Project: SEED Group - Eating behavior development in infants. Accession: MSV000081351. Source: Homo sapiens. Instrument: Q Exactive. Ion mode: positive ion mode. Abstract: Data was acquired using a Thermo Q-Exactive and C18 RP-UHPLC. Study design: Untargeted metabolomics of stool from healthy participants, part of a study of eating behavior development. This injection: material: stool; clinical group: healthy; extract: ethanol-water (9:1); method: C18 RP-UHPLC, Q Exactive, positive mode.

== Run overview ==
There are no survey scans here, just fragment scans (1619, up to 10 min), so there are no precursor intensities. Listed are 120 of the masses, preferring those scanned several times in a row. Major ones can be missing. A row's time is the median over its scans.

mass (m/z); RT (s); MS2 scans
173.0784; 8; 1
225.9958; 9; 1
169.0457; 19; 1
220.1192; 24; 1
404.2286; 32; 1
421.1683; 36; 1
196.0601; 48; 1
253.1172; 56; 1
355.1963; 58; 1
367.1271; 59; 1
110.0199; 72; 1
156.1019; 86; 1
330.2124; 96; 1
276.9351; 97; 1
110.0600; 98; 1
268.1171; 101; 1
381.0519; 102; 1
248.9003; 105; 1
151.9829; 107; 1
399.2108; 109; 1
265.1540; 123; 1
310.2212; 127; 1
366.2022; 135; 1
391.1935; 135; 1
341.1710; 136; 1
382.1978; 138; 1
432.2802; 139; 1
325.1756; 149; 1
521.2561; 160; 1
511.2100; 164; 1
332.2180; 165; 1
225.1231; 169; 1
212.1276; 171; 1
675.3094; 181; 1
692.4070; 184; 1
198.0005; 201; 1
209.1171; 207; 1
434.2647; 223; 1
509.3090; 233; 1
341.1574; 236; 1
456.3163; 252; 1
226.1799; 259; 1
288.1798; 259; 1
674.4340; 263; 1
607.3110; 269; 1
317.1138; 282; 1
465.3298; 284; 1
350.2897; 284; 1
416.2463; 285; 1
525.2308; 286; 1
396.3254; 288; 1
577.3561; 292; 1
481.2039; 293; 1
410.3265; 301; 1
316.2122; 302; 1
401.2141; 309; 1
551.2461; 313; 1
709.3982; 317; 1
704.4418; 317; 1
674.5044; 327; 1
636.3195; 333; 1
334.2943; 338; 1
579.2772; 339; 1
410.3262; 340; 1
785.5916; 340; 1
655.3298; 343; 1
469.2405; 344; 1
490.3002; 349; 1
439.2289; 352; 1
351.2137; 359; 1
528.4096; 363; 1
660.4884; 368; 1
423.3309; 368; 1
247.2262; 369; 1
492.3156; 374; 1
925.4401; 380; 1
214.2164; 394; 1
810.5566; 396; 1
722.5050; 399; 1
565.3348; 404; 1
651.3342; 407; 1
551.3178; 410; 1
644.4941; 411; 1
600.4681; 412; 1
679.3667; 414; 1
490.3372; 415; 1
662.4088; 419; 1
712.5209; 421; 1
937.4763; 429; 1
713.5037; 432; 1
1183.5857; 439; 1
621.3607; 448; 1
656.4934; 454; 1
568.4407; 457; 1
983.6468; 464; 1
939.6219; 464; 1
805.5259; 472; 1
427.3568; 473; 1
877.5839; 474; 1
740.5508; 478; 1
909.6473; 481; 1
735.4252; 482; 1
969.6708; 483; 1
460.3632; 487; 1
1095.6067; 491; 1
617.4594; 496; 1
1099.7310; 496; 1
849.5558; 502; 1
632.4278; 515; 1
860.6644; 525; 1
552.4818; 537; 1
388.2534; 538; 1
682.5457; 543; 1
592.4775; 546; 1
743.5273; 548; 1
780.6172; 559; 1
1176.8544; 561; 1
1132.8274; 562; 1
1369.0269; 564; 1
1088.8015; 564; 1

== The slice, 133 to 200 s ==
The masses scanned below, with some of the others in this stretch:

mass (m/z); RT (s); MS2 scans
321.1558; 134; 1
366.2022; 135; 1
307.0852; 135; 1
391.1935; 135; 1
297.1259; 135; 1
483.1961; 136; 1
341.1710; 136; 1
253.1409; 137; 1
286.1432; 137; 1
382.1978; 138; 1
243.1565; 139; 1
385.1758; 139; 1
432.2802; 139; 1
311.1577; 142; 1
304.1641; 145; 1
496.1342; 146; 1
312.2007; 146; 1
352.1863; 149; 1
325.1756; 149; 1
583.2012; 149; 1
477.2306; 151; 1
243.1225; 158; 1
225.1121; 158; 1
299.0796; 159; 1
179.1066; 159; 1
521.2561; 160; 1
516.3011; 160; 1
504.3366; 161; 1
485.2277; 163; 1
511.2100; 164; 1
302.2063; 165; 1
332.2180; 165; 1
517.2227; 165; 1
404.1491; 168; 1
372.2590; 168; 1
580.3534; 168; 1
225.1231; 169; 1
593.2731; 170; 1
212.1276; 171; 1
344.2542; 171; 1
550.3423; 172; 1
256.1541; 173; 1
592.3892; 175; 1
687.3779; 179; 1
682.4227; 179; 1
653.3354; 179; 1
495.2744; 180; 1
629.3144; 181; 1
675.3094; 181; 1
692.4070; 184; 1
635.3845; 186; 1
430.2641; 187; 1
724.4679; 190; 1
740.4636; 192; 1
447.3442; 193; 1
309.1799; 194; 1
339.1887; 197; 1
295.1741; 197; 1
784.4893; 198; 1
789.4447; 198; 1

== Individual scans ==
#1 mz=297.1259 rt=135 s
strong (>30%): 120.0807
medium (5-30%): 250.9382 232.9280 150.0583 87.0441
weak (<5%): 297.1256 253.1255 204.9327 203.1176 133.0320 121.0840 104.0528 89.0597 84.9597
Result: Formula C14H20N2O3S, ion [M+H]+. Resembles H-Phe-Met-OH (OC(=O)C(CCSC)NC(=O)C(N)Cc1ccccc1) but not peak for peak; possibly an isomer. Class: Carboxylic acids and derivatives.
Peak assignments: 104.0528: C4H10NS+; 120.0807: C8H10N+; 133.0320: C5H9O2S+; 150.0583: C5H12NO2S+; 203.1176: C12H15N2O+ (C2H6O2S lost); 297.1256: precursor

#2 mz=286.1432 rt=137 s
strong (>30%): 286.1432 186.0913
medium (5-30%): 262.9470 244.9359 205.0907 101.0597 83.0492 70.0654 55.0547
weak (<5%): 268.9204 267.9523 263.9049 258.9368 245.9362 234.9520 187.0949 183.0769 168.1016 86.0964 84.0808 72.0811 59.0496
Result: Ion formula C17H20NO3+; adduct and structure open.
Peak assignments: 55.0547: C4H7+; 70.0654: C4H8N+; 72.0811: C4H10N+; 83.0492: C5H7O+; 84.0808: C5H10N+; 86.0964: C5H12N+; 101.0597: C5H9O2+; 186.0913: C12H12NO+; 286.1432: precursor

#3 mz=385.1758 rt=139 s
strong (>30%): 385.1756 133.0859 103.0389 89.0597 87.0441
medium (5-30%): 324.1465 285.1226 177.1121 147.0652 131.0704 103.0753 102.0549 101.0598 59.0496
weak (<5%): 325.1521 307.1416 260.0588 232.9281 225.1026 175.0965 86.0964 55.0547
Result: Tentative composition C21H25N2O5+.
Peak assignments: 59.0496: C3H7O+; 87.0441: C4H7O2+; 101.0598: C5H9O2+; 102.0549: C4H8NO2+; 103.0389: C4H7O3+; 103.0753: C5H11O2+; 131.0704: C6H11O3+; 147.0652: C6H11O4+; 175.0965: C8H15O4+; 285.1226: C16H17N2O3+; 324.1465: C19H20N2O3+•; 385.1756: precursor

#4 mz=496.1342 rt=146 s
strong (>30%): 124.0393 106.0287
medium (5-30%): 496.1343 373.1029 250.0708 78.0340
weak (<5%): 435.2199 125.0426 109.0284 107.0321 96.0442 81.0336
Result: C24H22N3O9+; most likely C24H21N3O9 as [M+H]+. No structure assigned.
Peak assignments: 78.0340: C5H4N+; 96.0442: C5H6NO+; 106.0287: C6H4NO+; 124.0393: C6H6NO2+; 250.0708: C12H12NO5+; 373.1029: C18H17N2O7+; 496.1343: precursor
Structure candidates for C24H21N3O9 [M+H]+, most likely first: O=C(OC1C(O)C(O)C(O)C(OC(=O)c2cccnc2)C1OC(=O)c1cccnc1)c1cccnc1, p=17%; O=C(OC1C(O)C(O)C(OC(=O)c2cccnc2)C(OC(=O)c2cccnc2)C1O)c1cccnc1, p=17%; O=C(OCC1OC(OC(=O)c2cccnc2)C(O)C(OC(=O)c2cccnc2)C1O)c1cccnc1, p=16%; not listed, p=50%

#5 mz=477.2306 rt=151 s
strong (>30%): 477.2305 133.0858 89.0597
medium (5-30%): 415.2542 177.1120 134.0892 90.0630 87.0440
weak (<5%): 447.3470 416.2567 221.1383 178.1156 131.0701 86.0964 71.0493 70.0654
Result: Ion formula C21H34N4NaO7+; adduct and structure open. Another ion of the same compound would help confirm this.
Peak assignments: 87.0440: C4H7O2+; 89.0597: C4H9O2+; 177.1120: C8H17O4+; 477.2305: precursor

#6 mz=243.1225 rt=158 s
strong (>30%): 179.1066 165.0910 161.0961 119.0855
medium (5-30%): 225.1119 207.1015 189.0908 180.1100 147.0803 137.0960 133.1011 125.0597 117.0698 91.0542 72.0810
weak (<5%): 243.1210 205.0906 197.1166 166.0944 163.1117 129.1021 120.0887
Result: C12H19O5+; most likely C12H18O5 as [M+H]+. No structure assigned.
Peak assignments: 91.0542: C7H7+; 117.0698: C9H9+; 119.0855: C9H11+; 125.0597: C7H9O2+; 137.0960: C9H13O+; 147.0803: C10H11O+; 161.0961: C11H13O+; 165.0910: C10H13O2+ (C2H6O3 lost); 179.1066: C11H15O2+ (CH2O2 + H2O lost); 189.0908: C12H13O2+ (3 H2O lost); 207.1015: C12H15O3+ (2 H2O lost); 225.1119: C12H17O4+ (H2O lost); 243.1210: precursor

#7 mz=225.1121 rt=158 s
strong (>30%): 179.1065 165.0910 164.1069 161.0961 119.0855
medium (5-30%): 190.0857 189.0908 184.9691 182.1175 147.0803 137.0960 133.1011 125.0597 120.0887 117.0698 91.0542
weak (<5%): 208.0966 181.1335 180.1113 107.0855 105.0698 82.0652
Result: Elutes with scan 6, and the two masses fit one molecule, C12H18O5, as [M+H]+ there and [M+H-H2O]+ here. So this ion is probably C12H17O4+.
Peak assignments: 91.0542: C7H7+; 117.0698: C9H9+; 119.0855: C9H11+; 125.0597: C7H9O2+; 137.0960: C9H13O+ (C3H4O3 lost); 147.0803: C10H11O+ (C2H6O3 lost); 161.0961: C11H13O+ (CH2O2 + H2O lost); 165.0910: C10H13O2+ (C2H4O2 lost); 179.1065: C11H15O2+ (CH2O2 lost); 189.0908: C12H13O2+ (2 H2O lost)

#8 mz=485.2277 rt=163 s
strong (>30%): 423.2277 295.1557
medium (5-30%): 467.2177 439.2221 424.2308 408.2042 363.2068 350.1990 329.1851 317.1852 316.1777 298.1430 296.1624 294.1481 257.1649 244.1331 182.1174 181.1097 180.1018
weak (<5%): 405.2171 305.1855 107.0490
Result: Formula only (level 4): ion C26H33N2O7+; adduct uncertain.
Peak assignments: 107.0490: C7H7O+; 180.1018: C10H14NO2+; 182.1174: C10H16NO2+; 244.1331: C15H18NO2+; 257.1649: C16H21N2O+; 294.1481: C19H20NO2+; 295.1557: C19H21NO2+•; 298.1430: C18H20NO3+; 305.1855: C17H25N2O3+; 317.1852: C18H25N2O3+; 329.1851: C19H25N2O3+; 363.2068: C23H27N2O2+; 405.2171: C25H29N2O3+ (CH4O4 lost); 423.2277: C25H31N2O4+ (CH2O3 lost); 439.2221: C25H31N2O5+ (CH2O2 lost); 467.2177: C26H31N2O6+ (H2O lost)

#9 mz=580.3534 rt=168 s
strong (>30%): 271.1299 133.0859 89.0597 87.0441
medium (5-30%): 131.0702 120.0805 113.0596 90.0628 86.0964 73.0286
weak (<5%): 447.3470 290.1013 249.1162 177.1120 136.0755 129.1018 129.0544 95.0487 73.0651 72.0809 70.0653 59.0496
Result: Tentative composition C24H54NO14+. Class: Organooxygen compounds.
Peak assignments: 73.0286: C3H5O2+; 87.0441: C4H7O2+; 89.0597: C4H9O2+; 95.0487: C6H7O+; 113.0596: C6H9O2+; 129.0544: C6H9O3+; 131.0702: C6H11O3+; 177.1120: C8H17O4+
Structure candidates for C24H50O14 [M+NH4]+, most likely first: OCCOCCOCCOCCOCCOCCOCCOCCOCCOCCOCCOCCOO, p=20%; OCCOCCOCCOCCOCCOCCOOCCOCCOCCOCCOCCOCCO, p=4%; not listed, p=76%

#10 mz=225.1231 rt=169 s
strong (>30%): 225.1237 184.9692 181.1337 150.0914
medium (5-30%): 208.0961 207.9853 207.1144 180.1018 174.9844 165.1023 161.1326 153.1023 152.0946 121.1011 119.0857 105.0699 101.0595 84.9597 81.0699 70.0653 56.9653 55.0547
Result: Tentative composition C11H17N2O3+.

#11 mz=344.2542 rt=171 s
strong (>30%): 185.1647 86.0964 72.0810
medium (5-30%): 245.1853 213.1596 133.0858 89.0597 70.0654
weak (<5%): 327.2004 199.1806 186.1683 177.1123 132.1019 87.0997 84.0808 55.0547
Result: C17H34N3O4+; most likely C17H33N3O4 as [M+H]+. No structure assigned. Class: Polypeptides.
Peak assignments: 70.0654: C4H8N+; 72.0810: C4H10N+; 86.0964: C5H12N+; 185.1647: C10H21N2O+; 199.1806: C11H23N2O+; 213.1596: C11H21N2O2+; 245.1853: C12H25N2O3+ (C5H9NO lost)
Structure candidates for C17H33N3O4 [M+H]+, most likely first: Val-Ile-Ile, CCC(C)C(NC(=O)C(NC(=O)C(N)C(C)C)C(C)CC)C(=O)O, p=6%; Val-Ile-Leu, CCC(C)C(NC(=O)C(N)C(C)C)C(=O)NC(CC(C)C)C(=O)O, p=4%; Val-Leu-Ile, CCC(C)C(NC(=O)C(CC(C)C)NC(=O)C(N)C(C)C)C(=O)O, p=3%; not listed, p=87%

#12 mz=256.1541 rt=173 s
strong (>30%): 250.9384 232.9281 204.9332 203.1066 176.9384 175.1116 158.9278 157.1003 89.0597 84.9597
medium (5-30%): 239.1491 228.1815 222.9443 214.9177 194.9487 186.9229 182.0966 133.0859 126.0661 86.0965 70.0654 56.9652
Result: C13H22NO4+; most likely C13H18O4 as [M+NH4]+. No structure assigned. Much of the strong signal is not assigned to this ion.

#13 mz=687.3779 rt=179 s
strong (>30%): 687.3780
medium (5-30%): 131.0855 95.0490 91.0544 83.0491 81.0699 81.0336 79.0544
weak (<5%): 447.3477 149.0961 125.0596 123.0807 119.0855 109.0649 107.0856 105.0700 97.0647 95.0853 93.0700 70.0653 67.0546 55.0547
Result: By mass alone: 149.0961 C10H13O+, 131.0855 C10H11+, 123.0807 C8H11O+, 119.0855 C9H11+, 109.0649 C7H9O+, 107.0856 C8H11+, 105.0700 C8H9+, 95.0853 C7H11+, 93.0700 C7H9+, 91.0544 C7H7+, 81.0699 C6H9+, 81.0336 C5H5O+, 79.0544 C6H7+, 70.0653 C4H8N+, 67.0546 C5H7+, 55.0547 C4H7+. No formula scored well. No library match.

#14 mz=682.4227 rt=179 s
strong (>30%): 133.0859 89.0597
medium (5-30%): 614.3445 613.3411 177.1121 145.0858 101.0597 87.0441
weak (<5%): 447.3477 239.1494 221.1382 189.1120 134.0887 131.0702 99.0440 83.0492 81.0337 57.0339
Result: C29H64NO16+; most likely C29H60O16 as [M+NH4]+. No structure assigned. This scan alone may not settle the call.
Peak assignments: 87.0441: C4H7O2+; 89.0597: C4H9O2+; 101.0597: C5H9O2+; 131.0702: C6H11O3+; 145.0858: C7H13O3+; 177.1121: C8H17O4+

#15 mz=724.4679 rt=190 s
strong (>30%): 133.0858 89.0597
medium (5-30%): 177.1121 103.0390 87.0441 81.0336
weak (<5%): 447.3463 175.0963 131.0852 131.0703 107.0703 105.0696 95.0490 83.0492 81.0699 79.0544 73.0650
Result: Tentative composition C32H70NO16+.
Peak assignments: 81.0336: C5H5O+; 87.0441: C4H7O2+; 89.0597: C4H9O2+; 103.0390: C4H7O3+; 131.0703: C6H11O3+; 177.1121: C8H17O4+
Structure candidates for C32H66O16 [M+NH4]+, most likely first: OCCOCCOCCOCCOCCOCCOCCOCCCCOCCOCCOCCOCCOCCOCCOCCO (in silico), p=8%; CCOCCOCCOCCOCCOCCOCCOCCOCCOCCOCCOCCOCCOCCOCCOCCO, p=7%; not listed, p=85%

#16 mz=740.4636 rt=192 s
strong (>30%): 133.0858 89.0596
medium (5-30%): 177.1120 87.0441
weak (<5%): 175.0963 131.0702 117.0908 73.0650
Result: [M+NH4]+ of C32H66O17, probably HO-PEG16-OH, OCCOCCOCCOCCOCCOCCOCCOCCOCCOCCOCCOCCOCCOCCOCCOCCO. Class: Organooxygen compounds.
Peak assignments: 87.0441: C4H7O2+; 89.0596: C4H9O2+ from *CCOCCO; 131.0702: C6H11O3+; 177.1120: C8H17O4+ from *CCOCCOCCOCCO
Structure candidates for C32H66O17 [M+NH4]+, most likely first: HO-PEG16-OH, OCCOCCOCCOCCOCCOCCOCCOCCOCCOCCOCCOCCOCCOCCOCCOCCO, p=84%; not listed, p=16%

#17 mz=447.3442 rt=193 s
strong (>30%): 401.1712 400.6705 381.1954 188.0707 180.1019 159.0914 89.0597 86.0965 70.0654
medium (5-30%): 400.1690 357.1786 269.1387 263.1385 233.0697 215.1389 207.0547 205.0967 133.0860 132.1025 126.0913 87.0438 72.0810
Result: By mass alone: 159.0914 C10H11N2+, 132.1025 C6H14NO2+, 89.0597 C4H9O2+, 87.0438 C4H7O2+, 86.0965 C5H12N+, 72.0810 C4H10N+, 70.0654 C4H8N+. No formula scored well. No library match.

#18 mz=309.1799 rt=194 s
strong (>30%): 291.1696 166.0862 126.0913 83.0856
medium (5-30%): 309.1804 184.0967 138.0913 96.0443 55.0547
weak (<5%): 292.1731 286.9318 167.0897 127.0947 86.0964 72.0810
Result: Ion formula C16H25N2O4+; adduct and structure open. This scan alone may not settle the call.
Peak assignments: 55.0547: C4H7+; 83.0856: C6H11+; 96.0443: C5H6NO+; 126.0913: C7H12NO+; 138.0913: C8H12NO+; 166.0862: C9H12NO2+; 184.0967: C9H14NO3+; 291.1696: C16H23N2O3+ (H2O lost); 309.1804: precursor

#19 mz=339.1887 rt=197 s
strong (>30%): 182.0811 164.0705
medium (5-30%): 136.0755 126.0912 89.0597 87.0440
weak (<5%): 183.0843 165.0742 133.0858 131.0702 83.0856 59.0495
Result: Tentative composition C15H28N2NaO5+. Another ion of the same compound would help confirm this.
Peak assignments: 87.0440: C4H7O2+; 89.0597: C4H9O2+; 126.0912: C7H12NO+; 131.0702: C6H11O3+; 136.0755: C8H10NO+; 164.0705: C9H10NO2+; 182.0811: C9H12NO3+

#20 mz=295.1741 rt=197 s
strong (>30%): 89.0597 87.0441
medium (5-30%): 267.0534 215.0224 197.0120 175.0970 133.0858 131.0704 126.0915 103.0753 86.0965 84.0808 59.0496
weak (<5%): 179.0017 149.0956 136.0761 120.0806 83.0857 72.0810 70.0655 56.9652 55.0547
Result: C13H27O7+; most likely C13H26O7 as [M+H]+. No structure assigned.
Peak assignments: 55.0547: C4H7+; 59.0496: C3H7O+; 87.0441: C4H7O2+; 89.0597: C4H9O2+; 103.0753: C5H11O2+; 131.0704: C6H11O3+; 149.0956: C10H13O+; 175.0970: C8H15O4+
Structure candidates for C13H26O7 [M+H]+, most likely first: COCCOCCOCCOCCOCCC(=O)OC, p=18%; not listed, p=82%

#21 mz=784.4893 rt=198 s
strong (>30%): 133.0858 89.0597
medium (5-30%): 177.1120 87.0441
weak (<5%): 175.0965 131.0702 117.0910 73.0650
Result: [M+NH4]+ of C34H70O18, probably HO-PEG17-OH, OCCOCCOCCOCCOCCOCCOCCOCCOCCOCCOCCOCCOCCOCCOCCOCCOCCO. Class: Organooxygen compounds.
Peak assignments: 87.0441: C4H7O2+; 89.0597: C4H9O2+ from *CCOCCO; 131.0702: C6H11O3+; 177.1120: C8H17O4+ from *CCOCCOCCOCCO
Structure candidates for C34H70O18 [M+NH4]+, most likely first: HO-PEG17-OH, OCCOCCOCCOCCOCCOCCOCCOCCOCCOCCOCCOCCOCCOCCOCCOCCOCCO, p=87%; not listed, p=13%

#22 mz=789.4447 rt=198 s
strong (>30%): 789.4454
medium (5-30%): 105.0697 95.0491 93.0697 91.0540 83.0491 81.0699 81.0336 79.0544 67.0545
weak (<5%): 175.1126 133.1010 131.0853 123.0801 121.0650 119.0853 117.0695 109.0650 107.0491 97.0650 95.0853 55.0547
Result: Appears at about the same time as scan 21, and together they fit one molecule, C34H70O18, as [M+NH4]+ there and [M+Na]+ here. [M+Na]+ of C34H70O18, probably HO-PEG17-OH, OCCOCCOCCOCCOCCOCCOCCOCCOCCOCCOCCOCCOCCOCCOCCOCCOCCO. Another ion of the same compound would help confirm this.
Peak assignments: 55.0547: C4H7+; 67.0545: C5H7+; 79.0544: C6H7+; 81.0336: C5H5O+; 81.0699: C6H9+; 83.0491: C5H7O+; 91.0540: C7H7+; 93.0697: C7H9+; 95.0491: C6H7O+; 95.0853: C7H11+; 97.0650: C6H9O+; 105.0697: C8H9+; 107.0491: C7H7O+; 109.0650: C7H9O+; 117.0695: C9H9+; 119.0853: C9H11+; 121.0650: C8H9O+; 123.0801: C8H11O+; 131.0853: C10H11+; 175.1126: C12H15O+; 789.4454: precursor

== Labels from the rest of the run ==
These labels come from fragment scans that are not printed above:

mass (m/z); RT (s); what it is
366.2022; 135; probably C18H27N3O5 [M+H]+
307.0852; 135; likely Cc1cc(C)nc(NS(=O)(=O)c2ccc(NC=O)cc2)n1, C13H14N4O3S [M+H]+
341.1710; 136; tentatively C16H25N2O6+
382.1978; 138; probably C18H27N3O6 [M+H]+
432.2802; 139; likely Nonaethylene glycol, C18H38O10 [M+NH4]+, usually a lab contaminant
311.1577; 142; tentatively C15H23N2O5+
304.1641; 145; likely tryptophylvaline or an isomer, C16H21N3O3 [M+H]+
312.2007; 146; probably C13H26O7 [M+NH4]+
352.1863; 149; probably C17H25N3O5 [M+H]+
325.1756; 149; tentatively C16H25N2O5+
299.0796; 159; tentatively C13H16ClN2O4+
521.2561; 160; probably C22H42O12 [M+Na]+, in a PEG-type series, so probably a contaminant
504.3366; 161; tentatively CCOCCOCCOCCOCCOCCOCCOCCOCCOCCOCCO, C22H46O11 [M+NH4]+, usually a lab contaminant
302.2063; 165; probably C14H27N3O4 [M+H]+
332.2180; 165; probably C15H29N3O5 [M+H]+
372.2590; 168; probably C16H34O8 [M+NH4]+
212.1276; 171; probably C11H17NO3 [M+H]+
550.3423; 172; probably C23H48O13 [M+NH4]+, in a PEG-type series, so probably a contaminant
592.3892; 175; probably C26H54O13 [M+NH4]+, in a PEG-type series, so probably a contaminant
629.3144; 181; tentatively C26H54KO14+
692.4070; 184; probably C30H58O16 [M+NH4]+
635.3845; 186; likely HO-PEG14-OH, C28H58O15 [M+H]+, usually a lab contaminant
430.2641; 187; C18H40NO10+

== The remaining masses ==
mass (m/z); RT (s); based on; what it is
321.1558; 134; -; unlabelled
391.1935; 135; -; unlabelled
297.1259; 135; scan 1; tentatively H-Phe-Met-OH or an isomer, C14H20N2O3S [M+H]+
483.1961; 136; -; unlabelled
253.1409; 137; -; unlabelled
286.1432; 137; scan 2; C17H20NO3+
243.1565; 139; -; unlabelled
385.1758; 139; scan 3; tentatively C21H25N2O5+
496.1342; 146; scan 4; probably C24H21N3O9 [M+H]+
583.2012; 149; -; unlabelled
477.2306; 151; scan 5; probably C21H34N4NaO7+
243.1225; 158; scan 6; probably C12H18O5 [M+H]+
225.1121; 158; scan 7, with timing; probably [M+H-H2O]+ of the molecule that gives 243.1225 (C12H18O5)
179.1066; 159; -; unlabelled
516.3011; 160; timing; probably [M+NH4]+ of the molecule that gives 521.2561 (C22H42O12), in a PEG-type series, so probably a contaminant
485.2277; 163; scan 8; C26H33N2O7+
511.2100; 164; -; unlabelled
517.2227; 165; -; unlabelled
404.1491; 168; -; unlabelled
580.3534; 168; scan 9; tentatively C24H54NO14+
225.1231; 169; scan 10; tentatively C11H17N2O3+
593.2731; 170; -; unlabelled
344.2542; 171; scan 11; probably C17H33N3O4 [M+H]+
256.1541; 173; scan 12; probably C13H18O4 [M+NH4]+ (the spectrum may be mixed)
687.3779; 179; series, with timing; probably [M+Na]+ of the molecule that gives 682.4227 (C29H60O16), in a PEG-type series, so probably a contaminant
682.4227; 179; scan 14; probably C29H60O16 [M+NH4]+, in a PEG-type series, so probably a contaminant
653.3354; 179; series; likely a PEG-type polymer or detergent, one of a series with steps of C2H4O
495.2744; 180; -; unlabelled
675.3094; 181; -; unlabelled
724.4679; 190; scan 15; tentatively C32H70NO16+, in a PEG-type series, so probably a contaminant
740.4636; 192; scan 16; likely HO-PEG16-OH, C32H66O17 [M+NH4]+, usually a lab contaminant
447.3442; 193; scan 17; unlabelled
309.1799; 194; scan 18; probably C16H25N2O4+
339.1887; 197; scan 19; tentatively C15H28N2NaO5+
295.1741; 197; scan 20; probably C13H26O7 [M+H]+
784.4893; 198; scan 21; likely HO-PEG17-OH, C34H70O18 [M+NH4]+, usually a lab contaminant
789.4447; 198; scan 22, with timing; probably [M+Na]+ of the molecule that gives 784.4893 (likely HO-PEG17-OH), usually a lab contaminant

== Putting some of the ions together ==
- At 158 s, 2 masses probably come from one molecule, C12H18O5: 243.1225 [M+H]+ and 225.1121 [M+H-H2O]+.
- At 160 s, 2 masses probably come from one molecule, C22H42O12, in a PEG-type series, so probably a contaminant: 521.2561 [M+Na]+ and 516.3011 [M+NH4]+.
- At 179 s, 2 masses probably come from one molecule, C29H60O16, in a PEG-type series, so probably a contaminant: 682.4227 [M+NH4]+ and 687.3779 [M+Na]+.
- At 198 s, 2 masses probably come from one molecule, likely HO-PEG17-OH (C34H70O18), usually a lab contaminant: 784.4893 [M+NH4]+ and 789.4447 [M+Na]+.